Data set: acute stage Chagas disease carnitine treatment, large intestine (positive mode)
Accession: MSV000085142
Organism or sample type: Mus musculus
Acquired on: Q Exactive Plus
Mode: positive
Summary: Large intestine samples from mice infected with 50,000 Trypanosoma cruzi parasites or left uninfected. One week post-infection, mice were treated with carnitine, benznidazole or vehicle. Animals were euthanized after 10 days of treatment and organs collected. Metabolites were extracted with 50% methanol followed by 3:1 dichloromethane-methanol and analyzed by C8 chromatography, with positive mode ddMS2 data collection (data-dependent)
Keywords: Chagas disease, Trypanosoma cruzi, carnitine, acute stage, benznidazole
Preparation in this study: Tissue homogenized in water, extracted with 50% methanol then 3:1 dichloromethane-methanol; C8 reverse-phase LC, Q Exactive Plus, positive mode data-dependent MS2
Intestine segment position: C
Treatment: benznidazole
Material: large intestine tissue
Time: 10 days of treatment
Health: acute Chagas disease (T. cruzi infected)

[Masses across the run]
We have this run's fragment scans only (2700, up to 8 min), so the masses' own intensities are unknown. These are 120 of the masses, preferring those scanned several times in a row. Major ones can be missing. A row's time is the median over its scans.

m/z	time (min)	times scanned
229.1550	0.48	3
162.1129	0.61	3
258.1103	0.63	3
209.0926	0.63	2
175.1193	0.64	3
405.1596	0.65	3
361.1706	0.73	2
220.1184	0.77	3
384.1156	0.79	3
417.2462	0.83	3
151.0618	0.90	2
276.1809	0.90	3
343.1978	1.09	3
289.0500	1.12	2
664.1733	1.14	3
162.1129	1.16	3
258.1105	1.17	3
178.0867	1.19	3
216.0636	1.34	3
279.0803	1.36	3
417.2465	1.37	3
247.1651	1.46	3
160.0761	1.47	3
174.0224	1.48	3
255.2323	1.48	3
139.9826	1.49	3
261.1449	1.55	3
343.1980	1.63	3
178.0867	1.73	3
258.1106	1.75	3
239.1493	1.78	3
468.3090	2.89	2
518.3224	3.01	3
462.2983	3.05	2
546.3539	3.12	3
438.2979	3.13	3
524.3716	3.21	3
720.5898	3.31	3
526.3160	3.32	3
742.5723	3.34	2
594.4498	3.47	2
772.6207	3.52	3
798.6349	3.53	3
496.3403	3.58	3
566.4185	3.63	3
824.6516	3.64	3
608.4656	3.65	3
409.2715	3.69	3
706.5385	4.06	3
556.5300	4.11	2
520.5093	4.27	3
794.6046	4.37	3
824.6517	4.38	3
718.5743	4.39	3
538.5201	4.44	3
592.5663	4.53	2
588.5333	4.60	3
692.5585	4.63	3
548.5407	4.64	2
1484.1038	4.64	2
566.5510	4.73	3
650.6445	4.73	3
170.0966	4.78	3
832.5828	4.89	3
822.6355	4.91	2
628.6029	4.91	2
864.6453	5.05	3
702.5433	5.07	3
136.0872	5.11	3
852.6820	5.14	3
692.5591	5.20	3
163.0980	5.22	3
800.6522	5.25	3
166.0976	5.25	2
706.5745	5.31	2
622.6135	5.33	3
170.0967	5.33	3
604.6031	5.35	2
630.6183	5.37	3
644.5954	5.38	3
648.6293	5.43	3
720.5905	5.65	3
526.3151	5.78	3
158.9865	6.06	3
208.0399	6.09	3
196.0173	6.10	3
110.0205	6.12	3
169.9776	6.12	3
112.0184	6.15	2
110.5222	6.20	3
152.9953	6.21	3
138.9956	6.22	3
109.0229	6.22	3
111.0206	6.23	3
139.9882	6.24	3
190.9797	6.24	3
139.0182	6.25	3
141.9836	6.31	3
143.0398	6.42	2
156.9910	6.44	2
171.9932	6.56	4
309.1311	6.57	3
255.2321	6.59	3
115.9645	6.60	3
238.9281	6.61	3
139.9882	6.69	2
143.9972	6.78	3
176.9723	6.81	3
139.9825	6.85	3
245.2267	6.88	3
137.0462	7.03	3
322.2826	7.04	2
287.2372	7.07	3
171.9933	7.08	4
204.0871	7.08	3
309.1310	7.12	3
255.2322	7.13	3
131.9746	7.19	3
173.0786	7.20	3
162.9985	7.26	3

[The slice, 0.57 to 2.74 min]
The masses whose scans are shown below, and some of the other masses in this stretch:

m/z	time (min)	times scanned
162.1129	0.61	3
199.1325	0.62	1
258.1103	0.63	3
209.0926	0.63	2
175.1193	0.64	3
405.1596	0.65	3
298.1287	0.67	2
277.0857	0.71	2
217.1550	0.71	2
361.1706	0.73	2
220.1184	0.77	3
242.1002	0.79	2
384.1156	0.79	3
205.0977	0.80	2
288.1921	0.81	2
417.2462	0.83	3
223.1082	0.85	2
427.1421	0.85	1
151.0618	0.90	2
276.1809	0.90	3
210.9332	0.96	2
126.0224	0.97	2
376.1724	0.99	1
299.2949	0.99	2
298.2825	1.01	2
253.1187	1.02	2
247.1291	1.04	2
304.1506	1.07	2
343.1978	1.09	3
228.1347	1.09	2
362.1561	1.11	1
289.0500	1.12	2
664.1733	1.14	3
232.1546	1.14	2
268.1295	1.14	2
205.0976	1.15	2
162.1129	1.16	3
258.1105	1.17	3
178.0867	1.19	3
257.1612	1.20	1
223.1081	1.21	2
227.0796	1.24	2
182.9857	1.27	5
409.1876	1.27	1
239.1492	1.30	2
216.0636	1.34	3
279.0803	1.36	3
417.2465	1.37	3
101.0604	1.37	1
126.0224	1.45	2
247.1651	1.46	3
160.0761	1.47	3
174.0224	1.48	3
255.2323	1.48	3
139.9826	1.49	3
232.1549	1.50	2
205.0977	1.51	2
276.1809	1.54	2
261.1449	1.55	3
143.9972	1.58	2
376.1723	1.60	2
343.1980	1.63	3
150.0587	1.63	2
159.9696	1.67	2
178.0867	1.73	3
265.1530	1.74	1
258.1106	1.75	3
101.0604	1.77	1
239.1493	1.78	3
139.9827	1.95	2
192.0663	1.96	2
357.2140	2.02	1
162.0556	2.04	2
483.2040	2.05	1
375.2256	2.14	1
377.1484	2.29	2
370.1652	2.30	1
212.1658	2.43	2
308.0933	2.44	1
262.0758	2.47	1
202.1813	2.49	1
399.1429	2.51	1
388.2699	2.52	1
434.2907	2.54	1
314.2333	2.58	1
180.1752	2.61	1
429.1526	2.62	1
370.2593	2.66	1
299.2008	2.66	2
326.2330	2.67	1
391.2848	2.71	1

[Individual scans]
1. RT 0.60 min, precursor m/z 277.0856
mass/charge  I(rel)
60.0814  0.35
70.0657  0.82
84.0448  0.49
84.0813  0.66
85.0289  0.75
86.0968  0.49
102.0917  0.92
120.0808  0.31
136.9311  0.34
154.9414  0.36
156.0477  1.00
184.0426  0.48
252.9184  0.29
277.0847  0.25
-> Ranked ion formulas (unconfirmed): C10H17N2O5S+, score 0.56. The first would be C10H16N2O5S as [M+H]+. Assuming C10H17N2O5S+: fragment formulas: 184.0426 C8H10NO2S+, 156.0477 C7H10NOS+, 120.0808 C8H10N+, 102.0917 C5H12NO+, 86.0968 C5H12N+, 85.0289 C4H5O2+, 84.0813 C5H10N+, 84.0448 C4H6NO+, 70.0657 C4H8N+, 60.0814 C3H10N+. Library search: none.

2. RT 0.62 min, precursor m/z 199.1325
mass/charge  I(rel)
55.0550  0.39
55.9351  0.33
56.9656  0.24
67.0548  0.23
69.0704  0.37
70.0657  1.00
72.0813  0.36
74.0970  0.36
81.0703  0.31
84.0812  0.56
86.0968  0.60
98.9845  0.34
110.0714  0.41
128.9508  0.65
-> By mass alone: 81.0703 C6H9+, 74.0970 C4H12N+, 69.0704 C5H9+, 67.0548 C5H7+, 55.0550 C4H7+. No confident formula. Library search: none.

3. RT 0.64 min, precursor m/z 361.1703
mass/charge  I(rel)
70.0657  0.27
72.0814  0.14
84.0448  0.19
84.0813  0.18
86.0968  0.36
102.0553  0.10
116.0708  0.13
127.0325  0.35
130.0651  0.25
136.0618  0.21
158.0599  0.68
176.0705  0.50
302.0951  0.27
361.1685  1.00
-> By mass alone: 130.0651 C9H8N+, 116.0708 C5H10NO2+, 102.0553 C4H8NO2+, 86.0968 C5H12N+, 84.0813 C5H10N+, 84.0448 C4H6NO+, 72.0814 C4H10N+, 70.0657 C4H8N+. Often a marker: 130.0651 (indole methylene), 86.0968 (leucine or isoleucine immonium), 84.0813 (lysine or pipecolate immonium); isomers are possible. No confident formula. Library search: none.

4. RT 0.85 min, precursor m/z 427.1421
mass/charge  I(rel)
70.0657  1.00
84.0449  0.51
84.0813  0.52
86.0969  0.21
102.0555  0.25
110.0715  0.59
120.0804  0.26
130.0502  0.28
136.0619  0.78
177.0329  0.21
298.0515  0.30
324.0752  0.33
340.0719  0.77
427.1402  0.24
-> By mass alone: 130.0502 C5H8NO3+, 120.0804 C8H10N+, 110.0715 C5H8N3+, 102.0555 C4H8NO2+, 86.0969 C5H12N+, 84.0813 C5H10N+, 84.0449 C4H6NO+, 70.0657 C4H8N+. Often a marker: 120.0804 (phenylalanine immonium), 110.0715 (histidine immonium), 86.0969 (leucine or isoleucine immonium); isomers are possible. No confident formula. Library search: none.

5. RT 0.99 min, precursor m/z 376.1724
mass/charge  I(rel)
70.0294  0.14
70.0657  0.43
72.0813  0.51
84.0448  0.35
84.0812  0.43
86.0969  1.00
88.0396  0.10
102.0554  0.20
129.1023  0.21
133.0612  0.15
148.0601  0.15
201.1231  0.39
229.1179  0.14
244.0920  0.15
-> C15H26N3O8+; most likely C15H25N3O8 as [M+H]+. No structure assigned. Estimated probability 0.95.
Peak formulas, by exact mass:
  229.1179 C10H17N2O4+
  201.1231 C9H17N2O3+
  148.0601 C5H10NO4+
  133.0612 C4H9N2O3+
  129.1023 C6H13N2O+
  102.0554 C4H8NO2+
  88.0396 C3H6NO2+
  86.0969 C5H12N+
  84.0812 C5H10N+
  84.0448 C4H6NO+
  72.0813 C4H10N+
  70.0657 C4H8N+
  70.0294 C3H4NO+

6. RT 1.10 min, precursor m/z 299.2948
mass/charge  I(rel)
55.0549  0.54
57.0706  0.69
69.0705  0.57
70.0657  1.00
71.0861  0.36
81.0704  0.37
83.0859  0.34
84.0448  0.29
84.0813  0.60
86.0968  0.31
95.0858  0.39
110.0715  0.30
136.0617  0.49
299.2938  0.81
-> By mass alone: 95.0858 C7H11+, 86.0968 C5H12N+, 84.0813 C5H10N+, 84.0448 C4H6NO+, 83.0859 C6H11+, 81.0704 C6H9+, 71.0861 C5H11+, 70.0657 C4H8N+, 69.0705 C5H9+, 57.0706 C4H9+, 55.0549 C4H7+. Often a marker: 86.0968 (leucine or isoleucine immonium), 84.0813 (lysine or pipecolate immonium), 84.0448 (glutamate or glutamine fragment); isomers are possible. No confident formula. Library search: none.

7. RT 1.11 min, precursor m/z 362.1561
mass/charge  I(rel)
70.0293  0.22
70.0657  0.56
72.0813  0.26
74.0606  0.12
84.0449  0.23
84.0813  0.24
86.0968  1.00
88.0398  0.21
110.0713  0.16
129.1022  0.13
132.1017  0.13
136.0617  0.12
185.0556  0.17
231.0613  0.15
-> C14H24N3O8+; most likely C14H23N3O8 as [M+H]+. No structure assigned. This scan alone may not settle the call. Estimated probability 0.86.
Structure candidates for C14H23N3O8 [M+H]+, most likely first:
  Asp-Asp-Ile, CCC(C)C(NC(=O)C(CC(=O)O)NC(=O)C(N)CC(=O)O)C(=O)O 0.07
  Asp-Asp-Leu, CC(C)CC(NC(=O)C(CC(=O)O)NC(=O)C(N)CC(=O)O)C(=O)O 0.05
  other 0.88
Peak formulas, by exact mass:
  231.0613 C8H11N2O6+
  185.0556 C7H9N2O4+
  136.0617 C4H10NO4+
  132.1017 C6H14NO2+
  129.1022 C6H13N2O+
  110.0713 C5H8N3+
  88.0398 C3H6NO2+
  86.0968 C5H12N+
  84.0813 C5H10N+
  84.0449 C4H6NO+
  74.0606 C3H8NO+
  72.0813 C4H10N+
  70.0657 C4H8N+
  70.0293 C3H4NO+

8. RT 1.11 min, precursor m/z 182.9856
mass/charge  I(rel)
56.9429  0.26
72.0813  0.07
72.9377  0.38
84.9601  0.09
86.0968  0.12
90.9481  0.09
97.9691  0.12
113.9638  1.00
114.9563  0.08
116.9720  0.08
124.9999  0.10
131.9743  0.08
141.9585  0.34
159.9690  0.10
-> Likely inorganic or metal-containing ion. Estimated probability 0.80.

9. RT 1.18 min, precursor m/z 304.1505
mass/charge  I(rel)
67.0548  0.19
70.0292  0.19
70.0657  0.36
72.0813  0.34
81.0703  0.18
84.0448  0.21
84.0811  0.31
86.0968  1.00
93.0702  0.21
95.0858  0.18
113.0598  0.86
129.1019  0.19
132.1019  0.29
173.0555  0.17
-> Ion formula probably C12H22N3O6+. Estimated probability 0.65.
Structure candidates for C12H21N3O6 [M+H]+, most likely first:
  Asp-Gly-Ile, CCC(C)C(NC(=O)CNC(=O)C(N)CC(=O)O)C(=O)O 0.15
  Asp-Gly-Leu, CC(C)CC(NC(=O)CNC(=O)C(N)CC(=O)O)C(=O)O 0.13
  Gly-Asp-Ile, CCC(C)C(NC(=O)C(CC(=O)O)NC(=O)CN)C(=O)O 0.08
  Leu-Gly-Asp, CC(C)CC(N)C(=O)NCC(=O)NC(CC(=O)O)C(=O)O 0.04
  Gly-Asp-Leu, CC(C)CC(NC(=O)C(CC(=O)O)NC(=O)CN)C(=O)O 0.04
  other 0.56
Peak formulas, by exact mass:
  173.0555 C6H9N2O4+
  132.1019 C6H14NO2+
  129.1019 C6H13N2O+
  113.0598 C6H9O2+
  95.0858 C7H11+
  93.0702 C7H9+
  86.0968 C5H12N+
  84.0811 C5H10N+
  84.0448 C4H6NO+
  81.0703 C6H9+
  72.0813 C4H10N+
  70.0657 C4H8N+
  70.0292 C3H4NO+
  67.0548 C5H7+

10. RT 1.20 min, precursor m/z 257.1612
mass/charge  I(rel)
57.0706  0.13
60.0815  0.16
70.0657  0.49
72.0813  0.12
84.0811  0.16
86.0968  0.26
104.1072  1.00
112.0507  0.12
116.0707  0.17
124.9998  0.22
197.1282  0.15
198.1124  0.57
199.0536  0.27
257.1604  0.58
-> By mass alone: 116.0707 C5H10NO2+, 112.0507 C4H6N3O+, 104.1072 C5H14NO+, 86.0968 C5H12N+, 84.0811 C5H10N+, 72.0813 C4H10N+, 70.0657 C4H8N+, 60.0815 C3H10N+, 57.0706 C4H9+. Often a marker: 104.1072 (choline), 84.0811 (lysine or pipecolate immonium), 70.0657 (proline immonium); isomers are possible. Ranked ion formulas (unconfirmed): C11H21N4O3+, score 0.36. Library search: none.

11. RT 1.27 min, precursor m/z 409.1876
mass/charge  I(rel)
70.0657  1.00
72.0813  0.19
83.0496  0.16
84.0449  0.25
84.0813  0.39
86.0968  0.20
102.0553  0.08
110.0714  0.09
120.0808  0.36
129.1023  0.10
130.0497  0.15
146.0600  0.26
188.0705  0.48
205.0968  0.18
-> Composition C22H25N4O4+; not identified further. Estimated probability 0.91.
Structure candidates for C22H24N4O4 [M+H]+, most likely first:
  NCC(=O)NC(Cc1ccccc1)C(=O)NC(Cc1c[nH]c2ccccc12)C(=O)O 0.18
  NC(Cc1ccccc1)C(=O)NCC(=O)NC(Cc1c[nH]c2ccccc12)C(=O)O 0.09
  other 0.73
Peak formulas, by exact mass:
  205.0968 C11H13N2O2+
  188.0705 C11H10NO2+
  146.0600 C9H8NO+
  130.0497 C5H8NO3+
  129.1023 C6H13N2O+
  120.0808 C8H10N+
  110.0714 C5H8N3+
  102.0553 C4H8NO2+
  86.0968 C5H12N+
  84.0813 C5H10N+
  84.0449 C4H6NO+
  83.0496 C5H7O+
  72.0813 C4H10N+
  70.0657 C4H8N+

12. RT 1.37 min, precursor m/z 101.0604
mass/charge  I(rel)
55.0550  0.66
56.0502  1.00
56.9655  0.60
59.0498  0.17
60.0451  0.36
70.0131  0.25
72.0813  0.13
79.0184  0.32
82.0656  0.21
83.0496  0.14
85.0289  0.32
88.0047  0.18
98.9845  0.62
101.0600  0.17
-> Losses from the precursor: H2O to 83.0496, C2H2O to 59.0498, CH2O2 to 55.0550. By mass alone: 85.0289 C4H5O2+, 83.0496 C5H7O+, 60.0451 C2H6NO+, 59.0498 C3H7O+, 56.0502 C3H6N+, 55.0550 C4H7+. No confident formula. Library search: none.

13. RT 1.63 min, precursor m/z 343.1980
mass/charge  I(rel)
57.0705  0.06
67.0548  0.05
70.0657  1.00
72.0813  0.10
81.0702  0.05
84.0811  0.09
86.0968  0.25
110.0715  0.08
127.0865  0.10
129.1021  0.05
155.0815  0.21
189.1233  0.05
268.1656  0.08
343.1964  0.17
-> C15H27N4O5+; most likely C15H26N4O5 as [M+H]+. No structure assigned. Estimated probability 0.95. Class: Polypeptides.
Peak formulas, by exact mass:
  343.1964 C15H27N4O5+ precursor
  268.1656 C13H22N3O3+ (C2H5NO2 lost)
  189.1233 C8H17N2O3+
  155.0815 C7H11N2O2+
  129.1021 C6H13N2O+
  127.0865 C6H11N2O+
  110.0715 C5H8N3+
  86.0968 C5H12N+
  84.0811 C5H10N+
  81.0702 C6H9+
  72.0813 C4H10N+
  70.0657 C4H8N+
  67.0548 C5H7+
  57.0705 C4H9+

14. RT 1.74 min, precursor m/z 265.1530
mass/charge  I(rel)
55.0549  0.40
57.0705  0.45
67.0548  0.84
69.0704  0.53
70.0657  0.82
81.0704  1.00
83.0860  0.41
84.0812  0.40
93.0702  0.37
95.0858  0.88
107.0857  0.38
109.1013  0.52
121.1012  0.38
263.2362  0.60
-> By mass alone: 121.1012 C9H13+, 109.1013 C8H13+, 107.0857 C8H11+, 95.0858 C7H11+, 93.0702 C7H9+, 84.0812 C5H10N+, 83.0860 C6H11+, 81.0704 C6H9+, 70.0657 C4H8N+, 69.0704 C5H9+, 67.0548 C5H7+, 57.0705 C4H9+, 55.0549 C4H7+. Often a marker: 84.0812 (lysine or pipecolate immonium), 70.0657 (proline immonium); isomers are possible. No confident formula. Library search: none.

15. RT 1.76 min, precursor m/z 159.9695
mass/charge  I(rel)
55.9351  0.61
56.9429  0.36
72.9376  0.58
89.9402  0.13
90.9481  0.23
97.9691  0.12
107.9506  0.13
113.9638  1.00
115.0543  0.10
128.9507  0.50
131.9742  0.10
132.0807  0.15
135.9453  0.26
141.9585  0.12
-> Likely inorganic or metal-containing ion. Estimated probability 0.80.

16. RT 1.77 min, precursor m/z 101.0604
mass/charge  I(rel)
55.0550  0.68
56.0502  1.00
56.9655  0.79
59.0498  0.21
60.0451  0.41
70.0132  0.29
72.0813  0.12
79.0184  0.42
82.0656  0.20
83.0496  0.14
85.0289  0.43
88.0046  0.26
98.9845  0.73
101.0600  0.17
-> Losses from the precursor: H2O to 83.0496, C2H2O to 59.0498, CH2O2 to 55.0550. By mass alone: 85.0289 C4H5O2+, 83.0496 C5H7O+, 60.0451 C2H6NO+, 59.0498 C3H7O+, 56.0502 C3H6N+, 55.0550 C4H7+. No confident formula. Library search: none.

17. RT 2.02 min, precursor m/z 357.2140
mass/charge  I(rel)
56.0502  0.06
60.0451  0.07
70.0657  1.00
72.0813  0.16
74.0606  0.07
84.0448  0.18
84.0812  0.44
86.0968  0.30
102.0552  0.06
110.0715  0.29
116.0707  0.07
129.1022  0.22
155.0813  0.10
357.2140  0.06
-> C16H29N4O5+; most likely C16H28N4O5 as [M+H]+. No structure assigned. Estimated probability 0.94.
Peak formulas, by exact mass:
  357.2140 C16H29N4O5+ precursor
  155.0813 C7H11N2O2+
  129.1022 C6H13N2O+
  116.0707 C5H10NO2+
  110.0715 C5H8N3+
  102.0552 C4H8NO2+
  86.0968 C5H12N+
  84.0812 C5H10N+
  84.0448 C4H6NO+
  74.0606 C3H8NO+
  72.0813 C4H10N+
  70.0657 C4H8N+
  60.0451 C2H6NO+
  56.0502 C3H6N+

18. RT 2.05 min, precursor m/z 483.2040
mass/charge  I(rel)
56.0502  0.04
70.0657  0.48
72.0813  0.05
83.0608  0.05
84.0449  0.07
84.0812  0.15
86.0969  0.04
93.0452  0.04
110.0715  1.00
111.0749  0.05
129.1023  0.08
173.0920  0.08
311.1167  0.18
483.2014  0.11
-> C20H31N6O6S+; most likely C20H30N6O6S as [M+H]+. No structure assigned. Estimated probability 0.96. Class: Carboxylic acids and derivatives.
Structure candidates for C20H30N6O6S [M+H]+, most likely first:
  CSCCC(NC(C)=O)C(=O)NC(Cc1cnc[nH]1)C(=O)N1CCCC1C(=O)NCC(=O)O (in silico) 0.23
  other 0.77
Peak formulas, by exact mass:
  483.2014 C20H31N6O6S+ precursor
  311.1167 C13H19N4O3S+
  173.0920 C7H13N2O3+
  129.1023 C6H13N2O+
  110.0715 C5H8N3+
  93.0452 C5H5N2+
  86.0969 C5H12N+
  84.0812 C5H10N+
  84.0449 C4H6NO+
  83.0608 C4H7N2+
  72.0813 C4H10N+
  70.0657 C4H8N+
  56.0502 C3H6N+

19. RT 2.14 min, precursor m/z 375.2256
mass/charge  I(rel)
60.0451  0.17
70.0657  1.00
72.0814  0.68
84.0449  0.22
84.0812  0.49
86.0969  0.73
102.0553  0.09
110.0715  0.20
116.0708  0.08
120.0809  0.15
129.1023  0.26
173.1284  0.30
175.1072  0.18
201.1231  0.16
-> C16H31N4O6+; most likely C16H30N4O6 as [M+H]+. No structure assigned. Estimated probability 0.95. Class: Polypeptides.
Peak formulas, by exact mass:
  201.1231 C9H17N2O3+
  175.1072 C7H15N2O3+
  173.1284 C8H17N2O2+
  129.1023 C6H13N2O+
  120.0809 C8H10N+
  116.0708 C5H10NO2+
  110.0715 C5H8N3+
  102.0553 C4H8NO2+
  86.0969 C5H12N+
  84.0812 C5H10N+
  84.0449 C4H6NO+
  72.0814 C4H10N+
  70.0657 C4H8N+
  60.0451 C2H6NO+

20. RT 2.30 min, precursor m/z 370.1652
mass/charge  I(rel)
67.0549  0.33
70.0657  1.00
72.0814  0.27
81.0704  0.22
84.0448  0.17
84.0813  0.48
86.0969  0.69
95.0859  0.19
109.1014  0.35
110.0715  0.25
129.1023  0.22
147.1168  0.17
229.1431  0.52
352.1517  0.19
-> Ion C21H24NO5+; neutral C21H23NO5, RDBE 11; structure open.
Peak formulas, by exact mass:
  147.1168 C11H15+
  109.1014 C8H13+
  95.0859 C7H11+
  86.0969 C5H12N+
  84.0813 C5H10N+
  84.0448 C4H6NO+
  81.0704 C6H9+
  72.0814 C4H10N+
  70.0657 C4H8N+
  67.0549 C5H7+

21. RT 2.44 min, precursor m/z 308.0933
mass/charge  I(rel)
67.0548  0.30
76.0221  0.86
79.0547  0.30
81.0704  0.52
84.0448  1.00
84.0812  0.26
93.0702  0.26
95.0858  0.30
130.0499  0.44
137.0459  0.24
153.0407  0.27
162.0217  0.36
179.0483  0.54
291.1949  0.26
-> Composition C18H14NO4+; not identified further. May be an in-source fragment.

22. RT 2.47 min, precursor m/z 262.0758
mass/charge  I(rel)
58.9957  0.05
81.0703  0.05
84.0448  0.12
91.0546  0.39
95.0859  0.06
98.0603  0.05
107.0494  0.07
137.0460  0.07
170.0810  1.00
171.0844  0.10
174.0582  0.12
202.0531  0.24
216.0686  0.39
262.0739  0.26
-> Composition C10H16NO5S+; not identified further. Estimated probability 0.97. Class: Carboxylic acids and derivatives.
Structure candidates for C10H17NO6S [M+H-H2O]+, most likely first:
  O=C(O)CCCC(NC(CCS)C(=O)O)C(=O)O 0.06
  CSCCC(NC(CCC(=O)O)C(=O)O)C(=O)O 0.04
  other 0.90
Peak formulas, by exact mass:
  262.0739 C10H16NO5S+ precursor
  216.0686 C9H14NO3S+ (CH2O2 lost)
  202.0531 C8H12NO3S+ (C2H4O2 lost)
  174.0582 C7H12NO2S+ (C3H4O3 lost)
  170.0810 C8H12NO3+ (C2H4O2S lost)
  107.0494 C7H7O+
  98.0603 C5H8NO+
  95.0859 C7H11+
  91.0546 C7H7+
  84.0448 C4H6NO+
  81.0703 C6H9+
  58.9957 C2H3S+

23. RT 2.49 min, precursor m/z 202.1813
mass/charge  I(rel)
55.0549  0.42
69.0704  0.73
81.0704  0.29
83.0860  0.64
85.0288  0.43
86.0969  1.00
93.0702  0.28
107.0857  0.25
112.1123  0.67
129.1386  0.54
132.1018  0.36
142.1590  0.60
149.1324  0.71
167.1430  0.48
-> Composition C11H24NO2+; not identified further. Estimated probability 0.92.
Peak formulas, by exact mass:
  167.1430 C11H19O+ (H2O + NH3 lost)
  149.1324 C11H17+ (2 H2O + NH3 lost)
  142.1590 C9H20N+ (C2H4O2 lost)
  132.1018 C6H14NO2+ (C5H10 lost)
  112.1123 C7H14N+ (C4H10O2 lost)
  107.0857 C8H11+
  93.0702 C7H9+
  86.0969 C5H12N+
  85.0288 C4H5O2+
  83.0860 C6H11+
  81.0704 C6H9+
  69.0704 C5H9+
  55.0549 C4H7+

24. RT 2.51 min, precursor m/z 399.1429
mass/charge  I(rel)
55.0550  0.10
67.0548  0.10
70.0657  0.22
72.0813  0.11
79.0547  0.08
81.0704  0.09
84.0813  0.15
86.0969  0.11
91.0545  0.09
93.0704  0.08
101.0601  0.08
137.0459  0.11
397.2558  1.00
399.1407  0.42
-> By mass alone: 101.0601 C5H9O2+, 93.0704 C7H9+, 91.0545 C7H7+, 86.0969 C5H12N+, 84.0813 C5H10N+, 81.0704 C6H9+, 79.0547 C6H7+, 72.0813 C4H10N+, 70.0657 C4H8N+, 67.0548 C5H7+, 55.0550 C4H7+. Often a marker: 70.0657 (proline immonium); isomers are possible. No confident formula. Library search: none.

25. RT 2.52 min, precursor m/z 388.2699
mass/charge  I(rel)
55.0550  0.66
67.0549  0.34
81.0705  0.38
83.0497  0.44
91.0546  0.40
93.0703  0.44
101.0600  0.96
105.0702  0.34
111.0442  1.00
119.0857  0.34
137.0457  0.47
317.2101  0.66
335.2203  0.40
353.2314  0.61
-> Composition C20H38NO6+; not identified further. Estimated probability 1.00. Class: Fatty Acyls.
Peak formulas, by exact mass:
  353.2314 C20H33O5+ (H2O + NH3 lost)
  137.0457 C4H9O5+
  119.0857 C9H11+
  111.0442 C6H7O2+
  105.0702 C8H9+
  101.0600 C5H9O2+
  93.0703 C7H9+
  91.0546 C7H7+
  83.0497 C5H7O+
  81.0705 C6H9+
  67.0549 C5H7+
  55.0550 C4H7+

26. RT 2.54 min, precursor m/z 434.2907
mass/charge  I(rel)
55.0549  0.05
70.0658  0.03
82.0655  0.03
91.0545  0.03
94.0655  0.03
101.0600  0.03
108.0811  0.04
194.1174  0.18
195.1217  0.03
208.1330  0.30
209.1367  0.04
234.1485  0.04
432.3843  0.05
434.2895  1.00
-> Ion formula probably C25H40NO5+. Estimated probability 0.69.
Peak formulas, by exact mass:
  434.2895 C25H40NO5+ precursor
  234.1485 C14H20NO2+
  208.1330 C12H18NO2+
  194.1174 C11H16NO2+
  108.0811 C7H10N+
  101.0600 C5H9O2+
  94.0655 C6H8N+
  91.0545 C7H7+
  82.0655 C5H8N+
  70.0658 C4H8N+
  55.0549 C4H7+

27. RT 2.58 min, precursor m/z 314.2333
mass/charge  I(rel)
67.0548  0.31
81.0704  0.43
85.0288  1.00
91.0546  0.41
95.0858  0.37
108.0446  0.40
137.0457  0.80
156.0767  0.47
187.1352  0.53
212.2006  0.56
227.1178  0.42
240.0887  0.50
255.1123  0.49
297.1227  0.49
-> Ion formula probably C17H32NO4+. Estimated probability 0.77.
Peak formulas, by exact mass:
  212.2006 C13H26NO+
  108.0446 C6H6NO+
  95.0858 C7H11+
  91.0546 C7H7+
  85.0288 C4H5O2+
  81.0704 C6H9+
  67.0548 C5H7+

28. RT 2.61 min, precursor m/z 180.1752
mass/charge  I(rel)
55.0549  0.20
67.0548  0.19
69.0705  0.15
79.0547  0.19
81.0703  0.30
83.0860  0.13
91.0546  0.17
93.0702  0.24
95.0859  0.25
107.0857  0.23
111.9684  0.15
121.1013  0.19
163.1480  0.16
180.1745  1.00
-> Composition C12H22N+; not identified further. May be an in-source fragment. Estimated probability 1.00.
Peak formulas, by exact mass:
  180.1745 C12H22N+ precursor
  163.1480 C12H19+ (NH3 lost)
  121.1013 C9H13+ (C3H9N lost)
  107.0857 C8H11+ (C4H11N lost)
  95.0859 C7H11+ (C5H11N lost)
  93.0702 C7H9+ (C5H13N lost)
  91.0546 C7H7+
  83.0860 C6H11+ (C6H11N lost)
  81.0703 C6H9+ (C6H13N lost)
  79.0547 C6H7+
  69.0705 C5H9+
  67.0548 C5H7+
  55.0549 C4H7+

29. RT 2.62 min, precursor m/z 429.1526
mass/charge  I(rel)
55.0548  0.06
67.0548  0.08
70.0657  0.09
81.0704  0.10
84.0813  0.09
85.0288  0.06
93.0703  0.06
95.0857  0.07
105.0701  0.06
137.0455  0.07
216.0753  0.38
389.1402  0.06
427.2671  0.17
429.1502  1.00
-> By mass alone: 105.0701 C8H9+, 95.0857 C7H11+, 93.0703 C7H9+, 85.0288 C4H5O2+, 84.0813 C5H10N+, 81.0704 C6H9+, 70.0657 C4H8N+, 67.0548 C5H7+, 55.0548 C4H7+. Often a marker: 84.0813 (lysine or pipecolate immonium), 70.0657 (proline immonium); isomers are possible. No confident formula. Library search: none.

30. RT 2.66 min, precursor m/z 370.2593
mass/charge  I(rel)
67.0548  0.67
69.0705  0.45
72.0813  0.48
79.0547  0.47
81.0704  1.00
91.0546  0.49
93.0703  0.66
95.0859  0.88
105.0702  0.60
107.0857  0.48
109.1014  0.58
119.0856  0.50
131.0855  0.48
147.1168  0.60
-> Composition C20H36NO5+; not identified further. Estimated probability 1.00.
Peak formulas, by exact mass:
  147.1168 C11H15+
  131.0855 C10H11+
  119.0856 C9H11+
  109.1014 C8H13+
  107.0857 C8H11+
  105.0702 C8H9+
  95.0859 C7H11+
  93.0703 C7H9+
  91.0546 C7H7+
  81.0704 C6H9+
  79.0547 C6H7+
  69.0705 C5H9+
  67.0548 C5H7+

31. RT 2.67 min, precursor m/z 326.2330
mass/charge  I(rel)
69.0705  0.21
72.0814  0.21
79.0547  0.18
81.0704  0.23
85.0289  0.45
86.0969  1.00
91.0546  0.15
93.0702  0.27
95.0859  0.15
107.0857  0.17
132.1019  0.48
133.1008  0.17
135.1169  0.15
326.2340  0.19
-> Composition C18H32NO4+; not identified further. Estimated probability 1.00. Class: Carboxylic acids and derivatives.
Structure candidates for C18H31NO4 [M+H]+, most likely first:
  N-<9,10-dihydrojasmonoyl>-(S)-isoleucine, CCCCCC1C(=O)CCC1CC(=O)NC(C(=O)O)C(C)CC 0.21
  other 0.79
Peak formulas, by exact mass:
  326.2340 C18H32NO4+ precursor
  135.1169 C10H15+
  133.1008 C10H13+
  132.1019 C6H14NO2+
  107.0857 C8H11+
  95.0859 C7H11+
  93.0702 C7H9+
  91.0546 C7H7+
  86.0969 C5H12N+
  85.0289 C4H5O2+
  81.0704 C6H9+
  79.0547 C6H7+
  72.0814 C4H10N+
  69.0705 C5H9+

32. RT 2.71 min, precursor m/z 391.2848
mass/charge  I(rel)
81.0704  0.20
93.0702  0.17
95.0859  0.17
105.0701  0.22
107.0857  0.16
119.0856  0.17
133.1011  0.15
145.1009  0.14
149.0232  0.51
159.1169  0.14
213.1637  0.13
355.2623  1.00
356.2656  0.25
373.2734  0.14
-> Level 2: cholic acid | C24H40O5 | [M+H-H2O]+ | CC(CCC(=O)O)C1CCC2C3C(O)CC4CC(O)CCC4(C)C3CC(O)C12C. Compound class: Lipids and lipid-like molecules / Steroids and steroid derivatives.
Peak formulas, by exact mass:
  373.2734 C24H37O3+ (H2O lost)
  355.2623 C24H35O2+ (2 H2O lost)
  213.1637 C16H21+
  159.1169 C12H15+
  145.1009 C11H13+
  133.1011 C10H13+
  119.0856 C9H11+
  107.0857 C8H11+
  105.0701 C8H9+
  95.0859 C7H11+
  93.0702 C7H9+
  81.0704 C6H9+

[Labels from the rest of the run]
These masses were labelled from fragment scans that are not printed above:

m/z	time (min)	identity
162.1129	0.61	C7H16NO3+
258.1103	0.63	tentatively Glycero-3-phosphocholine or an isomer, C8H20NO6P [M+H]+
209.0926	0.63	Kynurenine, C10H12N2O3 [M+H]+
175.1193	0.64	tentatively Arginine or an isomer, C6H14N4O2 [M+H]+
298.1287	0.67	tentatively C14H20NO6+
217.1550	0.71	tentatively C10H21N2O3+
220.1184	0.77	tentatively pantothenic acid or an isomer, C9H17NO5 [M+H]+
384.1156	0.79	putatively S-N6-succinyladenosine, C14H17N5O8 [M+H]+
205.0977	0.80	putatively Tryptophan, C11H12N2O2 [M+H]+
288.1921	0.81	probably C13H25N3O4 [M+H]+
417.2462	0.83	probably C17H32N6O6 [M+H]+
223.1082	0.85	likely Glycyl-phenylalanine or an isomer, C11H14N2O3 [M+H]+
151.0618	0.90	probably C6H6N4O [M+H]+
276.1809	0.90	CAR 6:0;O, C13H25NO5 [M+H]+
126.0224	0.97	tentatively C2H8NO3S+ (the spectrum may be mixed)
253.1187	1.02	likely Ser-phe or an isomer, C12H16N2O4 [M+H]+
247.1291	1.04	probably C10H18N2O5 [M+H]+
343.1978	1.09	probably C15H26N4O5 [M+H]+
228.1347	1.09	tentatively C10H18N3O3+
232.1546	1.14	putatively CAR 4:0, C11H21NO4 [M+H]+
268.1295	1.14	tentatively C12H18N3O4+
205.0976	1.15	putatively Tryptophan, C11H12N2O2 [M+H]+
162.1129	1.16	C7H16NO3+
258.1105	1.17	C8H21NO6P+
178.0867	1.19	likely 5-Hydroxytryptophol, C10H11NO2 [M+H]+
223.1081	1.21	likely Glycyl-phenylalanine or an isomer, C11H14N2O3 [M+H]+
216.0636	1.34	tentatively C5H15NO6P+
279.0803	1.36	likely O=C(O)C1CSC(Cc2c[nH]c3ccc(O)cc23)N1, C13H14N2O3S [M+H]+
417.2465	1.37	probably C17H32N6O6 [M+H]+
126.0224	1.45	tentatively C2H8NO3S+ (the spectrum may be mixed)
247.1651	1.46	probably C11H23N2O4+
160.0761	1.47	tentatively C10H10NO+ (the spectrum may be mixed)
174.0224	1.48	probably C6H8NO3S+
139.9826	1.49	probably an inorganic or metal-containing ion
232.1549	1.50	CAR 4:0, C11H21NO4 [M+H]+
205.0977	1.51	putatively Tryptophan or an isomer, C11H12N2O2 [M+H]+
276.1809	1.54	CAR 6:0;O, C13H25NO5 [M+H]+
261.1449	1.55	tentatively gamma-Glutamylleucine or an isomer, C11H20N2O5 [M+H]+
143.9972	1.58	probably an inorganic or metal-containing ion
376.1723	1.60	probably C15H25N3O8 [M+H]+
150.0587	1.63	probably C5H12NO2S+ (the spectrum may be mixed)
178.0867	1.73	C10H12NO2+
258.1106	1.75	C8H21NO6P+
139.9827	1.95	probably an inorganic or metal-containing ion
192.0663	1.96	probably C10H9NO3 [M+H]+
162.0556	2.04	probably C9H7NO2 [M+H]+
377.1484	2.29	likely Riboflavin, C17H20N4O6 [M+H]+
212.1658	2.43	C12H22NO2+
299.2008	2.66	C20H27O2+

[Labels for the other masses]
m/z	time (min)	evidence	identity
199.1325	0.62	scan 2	unlabelled
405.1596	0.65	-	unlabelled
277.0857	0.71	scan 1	unlabelled
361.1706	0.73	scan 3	unlabelled
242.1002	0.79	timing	probably [M+Na]+ of the molecule that gives 220.1184 (tentatively pantothenic acid or an isomer)
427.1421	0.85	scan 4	unlabelled
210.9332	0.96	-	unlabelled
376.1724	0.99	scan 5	probably C15H25N3O8 [M+H]+
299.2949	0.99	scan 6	unlabelled
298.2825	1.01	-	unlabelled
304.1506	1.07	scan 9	tentatively C12H22N3O6+
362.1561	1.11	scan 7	probably C14H23N3O8 [M+H]+
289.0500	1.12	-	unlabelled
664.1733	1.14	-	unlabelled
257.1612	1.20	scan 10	unlabelled
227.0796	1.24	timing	probably [M+Na]+ of the molecule that gives 205.0976 (putatively Tryptophan)
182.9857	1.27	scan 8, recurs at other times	probably an inorganic or metal-containing ion (perhaps background, or a peak's tail)
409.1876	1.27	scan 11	C22H25N4O4+
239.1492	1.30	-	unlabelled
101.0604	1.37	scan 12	unlabelled
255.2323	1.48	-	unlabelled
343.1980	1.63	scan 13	probably C15H26N4O5 [M+H]+
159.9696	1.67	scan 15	probably an inorganic or metal-containing ion
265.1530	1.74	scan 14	unlabelled
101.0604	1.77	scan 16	unlabelled
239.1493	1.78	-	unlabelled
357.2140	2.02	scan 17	probably C16H28N4O5 [M+H]+
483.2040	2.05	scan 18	probably C20H30N6O6S [M+H]+
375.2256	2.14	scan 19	probably C16H30N4O6 [M+H]+
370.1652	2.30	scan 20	C21H24NO5+
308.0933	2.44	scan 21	probably C18H14NO4+
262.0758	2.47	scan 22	C10H16NO5S+
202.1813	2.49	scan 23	C11H24NO2+
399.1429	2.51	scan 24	unlabelled
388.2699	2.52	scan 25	C20H38NO6+
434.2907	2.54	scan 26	tentatively C25H40NO5+
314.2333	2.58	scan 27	tentatively C17H32NO4+
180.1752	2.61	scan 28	C12H22N+
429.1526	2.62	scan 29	unlabelled
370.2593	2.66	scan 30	C20H36NO5+
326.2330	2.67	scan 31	C18H32NO4+
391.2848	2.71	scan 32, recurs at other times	putatively cholic acid, C24H40O5 [M+H-H2O]+ (perhaps background, or a peak's tail)

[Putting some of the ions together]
- At 0.77 min, 2 masses probably come from one molecule, tentatively pantothenic acid or an isomer (C9H17NO5): 220.1184 [M+H]+ and 242.1002 [M+Na]+.
- At 1.15 min, 2 masses probably come from one molecule, putatively Tryptophan (C11H12N2O2): 205.0976 [M+H]+ and 227.0796 [M+Na]+.